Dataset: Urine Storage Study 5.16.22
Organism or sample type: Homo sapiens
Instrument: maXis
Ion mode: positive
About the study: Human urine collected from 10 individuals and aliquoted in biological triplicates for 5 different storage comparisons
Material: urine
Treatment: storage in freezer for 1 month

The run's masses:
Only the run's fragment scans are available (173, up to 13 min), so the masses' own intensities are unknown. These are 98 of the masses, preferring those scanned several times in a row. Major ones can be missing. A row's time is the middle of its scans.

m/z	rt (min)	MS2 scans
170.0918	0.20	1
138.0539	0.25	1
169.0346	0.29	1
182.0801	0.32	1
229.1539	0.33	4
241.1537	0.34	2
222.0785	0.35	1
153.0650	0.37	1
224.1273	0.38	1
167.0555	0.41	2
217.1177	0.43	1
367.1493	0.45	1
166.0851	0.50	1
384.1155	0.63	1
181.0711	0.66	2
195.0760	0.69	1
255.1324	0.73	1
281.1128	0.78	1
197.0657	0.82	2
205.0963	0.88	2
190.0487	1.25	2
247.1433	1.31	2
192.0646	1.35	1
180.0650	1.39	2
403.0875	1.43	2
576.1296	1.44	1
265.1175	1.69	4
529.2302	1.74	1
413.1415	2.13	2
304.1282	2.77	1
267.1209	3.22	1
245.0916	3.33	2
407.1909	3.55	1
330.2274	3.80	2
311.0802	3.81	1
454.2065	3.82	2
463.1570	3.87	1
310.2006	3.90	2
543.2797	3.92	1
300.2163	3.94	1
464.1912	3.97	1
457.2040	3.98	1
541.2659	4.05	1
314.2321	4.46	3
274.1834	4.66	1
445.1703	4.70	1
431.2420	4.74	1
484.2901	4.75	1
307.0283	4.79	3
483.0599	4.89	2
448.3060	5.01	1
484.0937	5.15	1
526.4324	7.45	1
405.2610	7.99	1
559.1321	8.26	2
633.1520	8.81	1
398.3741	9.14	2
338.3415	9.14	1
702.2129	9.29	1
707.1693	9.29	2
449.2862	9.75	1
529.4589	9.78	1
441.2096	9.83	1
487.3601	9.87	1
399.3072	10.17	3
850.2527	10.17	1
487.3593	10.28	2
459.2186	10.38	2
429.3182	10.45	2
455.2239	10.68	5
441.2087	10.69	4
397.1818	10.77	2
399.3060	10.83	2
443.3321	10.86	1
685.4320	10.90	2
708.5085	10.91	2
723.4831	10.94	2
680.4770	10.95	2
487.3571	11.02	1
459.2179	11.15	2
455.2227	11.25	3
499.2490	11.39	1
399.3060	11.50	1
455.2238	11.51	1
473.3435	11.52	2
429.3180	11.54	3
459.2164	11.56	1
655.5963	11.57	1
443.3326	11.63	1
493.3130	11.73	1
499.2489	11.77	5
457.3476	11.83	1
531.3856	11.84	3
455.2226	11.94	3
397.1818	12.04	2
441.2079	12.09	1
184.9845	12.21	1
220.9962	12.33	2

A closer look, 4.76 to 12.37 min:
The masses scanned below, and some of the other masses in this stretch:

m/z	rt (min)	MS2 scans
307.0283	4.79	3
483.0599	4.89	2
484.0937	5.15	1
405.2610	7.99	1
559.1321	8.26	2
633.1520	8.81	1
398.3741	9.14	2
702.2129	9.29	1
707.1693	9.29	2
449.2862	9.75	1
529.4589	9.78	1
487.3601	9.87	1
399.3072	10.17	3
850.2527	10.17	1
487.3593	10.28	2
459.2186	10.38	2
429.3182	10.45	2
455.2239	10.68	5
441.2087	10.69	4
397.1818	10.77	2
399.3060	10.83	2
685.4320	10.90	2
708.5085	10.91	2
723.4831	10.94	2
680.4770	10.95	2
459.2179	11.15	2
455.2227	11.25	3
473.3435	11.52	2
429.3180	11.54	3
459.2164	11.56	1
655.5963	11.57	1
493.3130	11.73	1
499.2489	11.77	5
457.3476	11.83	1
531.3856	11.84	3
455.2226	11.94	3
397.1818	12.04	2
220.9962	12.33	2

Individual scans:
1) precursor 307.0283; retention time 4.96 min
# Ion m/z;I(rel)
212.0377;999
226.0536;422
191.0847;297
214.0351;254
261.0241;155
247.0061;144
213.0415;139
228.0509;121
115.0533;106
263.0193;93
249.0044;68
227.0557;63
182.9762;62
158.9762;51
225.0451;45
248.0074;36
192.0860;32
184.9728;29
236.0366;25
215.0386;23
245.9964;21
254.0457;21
C16H13Cl2O2+; most likely C16H12Cl2O2 as [M+H]+. No structure assigned. Confidence 0.88.
Annotated peaks:
- m/z 115.0533 C9H7+ loss of C7H6Cl2O2
- m/z 158.9762 C7H5Cl2+ loss of C9H8O2
- m/z 182.9762 C9H5Cl2+ loss of C7H8O2
- m/z 191.0847 C15H11+ loss of CH2Cl2O2
- m/z 225.0451 C15H10Cl+ loss of CH3ClO2
- m/z 247.0061 C14H9Cl2+ loss of C2H4O2

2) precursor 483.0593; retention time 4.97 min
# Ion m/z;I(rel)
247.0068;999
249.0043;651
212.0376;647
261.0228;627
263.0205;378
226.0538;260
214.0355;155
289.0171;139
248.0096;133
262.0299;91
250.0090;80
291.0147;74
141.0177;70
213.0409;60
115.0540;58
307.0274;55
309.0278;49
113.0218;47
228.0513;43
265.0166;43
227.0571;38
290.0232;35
Ion formula probably C22H21Cl2O8+. Another ion of the same compound would help confirm this. Confidence 0.60.
Annotated peaks:
- m/z 113.0218 C5H5O3+
- m/z 115.0540 C9H7+
- m/z 141.0177 C6H5O4+
- m/z 247.0068 C14H9Cl2+
- m/z 249.0043 C10H11Cl2O3+
- m/z 261.0228 C15H11Cl2+
- m/z 263.0205 C11H13Cl2O3+
- m/z 265.0166 C14H11Cl2O+
- m/z 289.0171 C16H11Cl2O+ loss of C6H10O7
- m/z 291.0147 C12H13Cl2O4+ loss of C10H8O4
- m/z 307.0274 C16H13Cl2O2+ loss of C6H8O6
- m/z 309.0278 C12H15Cl2O5+ loss of C10H6O3

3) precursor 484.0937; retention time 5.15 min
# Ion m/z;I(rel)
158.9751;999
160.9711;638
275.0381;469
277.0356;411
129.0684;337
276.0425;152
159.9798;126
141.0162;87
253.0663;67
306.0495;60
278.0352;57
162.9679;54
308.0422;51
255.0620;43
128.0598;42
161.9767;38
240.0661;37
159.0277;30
Ranked ion formulas (unconfirmed): C20H22NO11S+ 0.14; C15H23N3O13P+ 0.13. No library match.

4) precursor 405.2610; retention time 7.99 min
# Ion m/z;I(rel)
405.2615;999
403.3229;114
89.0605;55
Ion formula probably C22H38NaO5+. A better scan would help confirm this.

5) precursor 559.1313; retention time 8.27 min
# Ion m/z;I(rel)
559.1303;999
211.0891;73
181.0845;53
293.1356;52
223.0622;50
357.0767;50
Reads as siloxane background ion. A better scan would help confirm this. Confidence 0.93.

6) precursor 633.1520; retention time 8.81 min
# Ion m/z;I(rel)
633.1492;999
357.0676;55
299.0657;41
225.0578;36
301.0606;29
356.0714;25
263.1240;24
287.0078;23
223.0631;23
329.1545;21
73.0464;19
Reads as siloxane background ion. A better scan would help confirm this. Confidence 0.93.

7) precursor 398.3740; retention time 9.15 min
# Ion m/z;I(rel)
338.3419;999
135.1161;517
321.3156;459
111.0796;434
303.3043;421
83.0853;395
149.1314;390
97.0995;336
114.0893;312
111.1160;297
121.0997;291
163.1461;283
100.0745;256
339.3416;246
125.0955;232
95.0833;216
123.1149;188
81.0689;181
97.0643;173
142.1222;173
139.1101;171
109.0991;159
Fragments with one fitting formula: 149.1314 C11H17+, 135.1161 C10H15+, 111.1160 C8H15+, 97.0995 C7H13+, 83.0853 C6H11+. Ranked ion formulas (unconfirmed): C23H48N3O2+ 0.15. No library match.

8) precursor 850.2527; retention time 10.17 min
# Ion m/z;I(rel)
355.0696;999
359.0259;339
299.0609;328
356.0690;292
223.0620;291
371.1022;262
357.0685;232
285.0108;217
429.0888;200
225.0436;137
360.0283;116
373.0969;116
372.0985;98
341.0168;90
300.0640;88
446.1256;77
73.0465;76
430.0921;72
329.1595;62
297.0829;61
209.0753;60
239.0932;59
Reads as siloxane background ion. Confidence 0.95.

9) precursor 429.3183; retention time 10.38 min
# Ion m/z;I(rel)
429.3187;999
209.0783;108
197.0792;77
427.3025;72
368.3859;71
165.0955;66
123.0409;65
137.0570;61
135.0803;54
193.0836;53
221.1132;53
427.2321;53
Ion formula probably C24H45O6+. A better scan would help confirm this.

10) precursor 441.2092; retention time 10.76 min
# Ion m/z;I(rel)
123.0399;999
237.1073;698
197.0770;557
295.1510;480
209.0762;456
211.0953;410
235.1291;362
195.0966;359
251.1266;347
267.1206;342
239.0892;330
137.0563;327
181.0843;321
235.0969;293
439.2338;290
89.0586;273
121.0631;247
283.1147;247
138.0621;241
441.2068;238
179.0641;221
Mass differences fit C6H10O4 to 295.1510. Fragments with one fitting formula: 89.0586 C4H9O2+. No confident formula. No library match.

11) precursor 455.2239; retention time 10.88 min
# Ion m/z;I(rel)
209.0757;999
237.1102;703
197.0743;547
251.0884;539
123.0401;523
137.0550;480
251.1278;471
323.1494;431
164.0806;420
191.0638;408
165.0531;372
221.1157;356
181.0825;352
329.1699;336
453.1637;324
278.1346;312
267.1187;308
Ion formula probably C23H31N6O2S+. A better scan would help confirm this. Confidence 0.64.
Annotated peaks:
- m/z 164.0806 C8H10N3O+
- m/z 181.0825 C6H9N6O+
- m/z 191.0638 C10H11N2S+
- m/z 197.0743 C9H13N2OS+
- m/z 209.0757 C7H9N6O2+
- m/z 221.1157 C6H17N6OS+
- m/z 251.0884 C17H15S+
- m/z 267.1187 C18H19S+ loss of C5H12N6O2

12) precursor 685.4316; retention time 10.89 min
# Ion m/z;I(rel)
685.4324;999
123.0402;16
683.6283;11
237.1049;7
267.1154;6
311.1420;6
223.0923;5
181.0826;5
Ion formula probably C42H63NaO4P+. Another ion of the same compound would help confirm this.

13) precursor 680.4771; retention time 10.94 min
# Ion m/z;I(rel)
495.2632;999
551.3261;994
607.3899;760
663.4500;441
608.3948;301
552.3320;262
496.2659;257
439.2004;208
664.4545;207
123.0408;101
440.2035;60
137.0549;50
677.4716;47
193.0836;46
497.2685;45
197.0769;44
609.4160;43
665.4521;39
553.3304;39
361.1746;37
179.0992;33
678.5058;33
Likely Tris(2,4-di-tert-butylphenyl)phosphate, CC(C)(C)c1ccc(OP(=O)(Oc2ccc(C(C)(C)C)cc2C(C)(C)C)Oc2ccc(C(C)(C)C)cc2C(C)(C)C)c(C(C)(C)C)c1 (C42H63O4P, [M+NH4]+). Confidence 0.80.
Annotated peaks:
- m/z 439.2004 C26H32O4P+
- m/z 495.2632 C30H40O4P+ loss of C12H27N
- m/z 551.3261 C34H48O4P+ loss of C8H19N
- m/z 607.3899 C38H56O4P+ loss of C4H11N
- m/z 663.4500 C42H64O4P+ loss of NH3
Possible structures for C42H63O4P [M+NH4]+ (probability):
- Tris(2,4-di-tert-butylphenyl)phosphate, CC(C)(C)c1ccc(OP(=O)(Oc2ccc(C(C)(C)C)cc2C(C)(C)C)Oc2ccc(C(C)(C)C)cc2C(C)(C)C)c(C(C)(C)C)c1 0.80
- something else 0.20

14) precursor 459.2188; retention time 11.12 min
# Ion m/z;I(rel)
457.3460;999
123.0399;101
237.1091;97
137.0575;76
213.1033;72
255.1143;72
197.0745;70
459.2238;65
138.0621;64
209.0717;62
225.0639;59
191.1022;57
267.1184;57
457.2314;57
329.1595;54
Probably not a sample metabolite as such: magnesium adduct ion, MgC16H38N3O8Cl+. A better scan would help confirm this. Confidence 0.83.

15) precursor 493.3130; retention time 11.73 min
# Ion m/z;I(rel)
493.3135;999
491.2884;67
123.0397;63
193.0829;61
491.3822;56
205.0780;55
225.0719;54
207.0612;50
Ion formula probably C26H46NaO7+. A better scan would help confirm this. Confidence 0.69.
Annotated peaks:
- m/z 123.0397 C5H8NaO2+
- m/z 207.0612 C9H12NaO4+
- m/z 225.0719 C9H14NaO5+
- m/z 493.3135 C26H46NaO7+ (precursor)

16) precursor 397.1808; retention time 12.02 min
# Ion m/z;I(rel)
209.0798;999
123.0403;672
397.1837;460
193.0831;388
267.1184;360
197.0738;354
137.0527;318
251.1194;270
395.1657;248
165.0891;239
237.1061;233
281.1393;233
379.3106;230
C18H30NaO8+; most likely C18H30O8 as [M+Na]+. No structure assigned. A better scan would help confirm this. Confidence 0.91.
Annotated peaks:
- m/z 123.0403 C5H8NaO2+
- m/z 165.0891 C10H13O2+
- m/z 209.0798 C11H13O4+
- m/z 237.1061 C11H18NaO4+ loss of C7H12O4
- m/z 397.1837 C18H30NaO8+ (precursor)

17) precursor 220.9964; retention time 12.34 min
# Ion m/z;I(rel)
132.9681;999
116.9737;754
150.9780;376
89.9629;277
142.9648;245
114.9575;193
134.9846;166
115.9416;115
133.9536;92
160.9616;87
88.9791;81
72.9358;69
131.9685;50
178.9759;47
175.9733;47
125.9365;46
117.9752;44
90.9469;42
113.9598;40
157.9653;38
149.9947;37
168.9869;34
Reads as inorganic or metal-containing ion. Confidence 0.80.

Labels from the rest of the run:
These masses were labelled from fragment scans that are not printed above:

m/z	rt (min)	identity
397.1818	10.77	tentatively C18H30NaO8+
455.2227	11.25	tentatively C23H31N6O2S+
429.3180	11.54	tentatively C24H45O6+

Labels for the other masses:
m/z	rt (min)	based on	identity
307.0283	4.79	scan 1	probably C16H12Cl2O2 [M+H]+
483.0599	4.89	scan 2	tentatively C22H21Cl2O8+
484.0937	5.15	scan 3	unknown
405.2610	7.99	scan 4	tentatively C22H38NaO5+
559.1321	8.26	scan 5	probably a siloxane background ion
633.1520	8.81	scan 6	probably a siloxane background ion
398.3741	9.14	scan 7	unknown
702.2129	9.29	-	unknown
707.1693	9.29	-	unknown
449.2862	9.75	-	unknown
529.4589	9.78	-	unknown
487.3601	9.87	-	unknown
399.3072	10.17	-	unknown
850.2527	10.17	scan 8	probably a siloxane background ion
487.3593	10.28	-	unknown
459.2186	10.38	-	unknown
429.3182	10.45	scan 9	tentatively C24H45O6+
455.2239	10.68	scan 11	tentatively C23H31N6O2S+
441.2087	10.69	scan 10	unknown
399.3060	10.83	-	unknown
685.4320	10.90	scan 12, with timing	probably [M+Na]+ of the molecule that gives 680.4770 (likely Tris(2,4-di-tert-butylphenyl)phosphate), usually a lab contaminant
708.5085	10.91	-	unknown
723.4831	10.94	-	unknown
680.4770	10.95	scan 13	likely Tris(2,4-di-tert-butylphenyl)phosphate, C42H63O4P [M+NH4]+, usually a lab contaminant
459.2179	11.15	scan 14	probably a magnesium adduct ion
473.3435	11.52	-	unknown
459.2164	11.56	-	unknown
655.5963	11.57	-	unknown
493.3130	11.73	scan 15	tentatively C26H46NaO7+
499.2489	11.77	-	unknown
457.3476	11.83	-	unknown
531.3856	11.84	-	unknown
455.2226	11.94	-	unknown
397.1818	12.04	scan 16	probably C18H30O8 [M+Na]+
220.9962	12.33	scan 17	probably an inorganic or metal-containing ion

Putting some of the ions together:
- At 10.95 min, 2 masses probably come from one molecule, likely Tris(2,4-di-tert-butylphenyl)phosphate (C42H63O4P), usually a lab contaminant: 680.4770 [M+NH4]+ and 685.4320 [M+Na]+.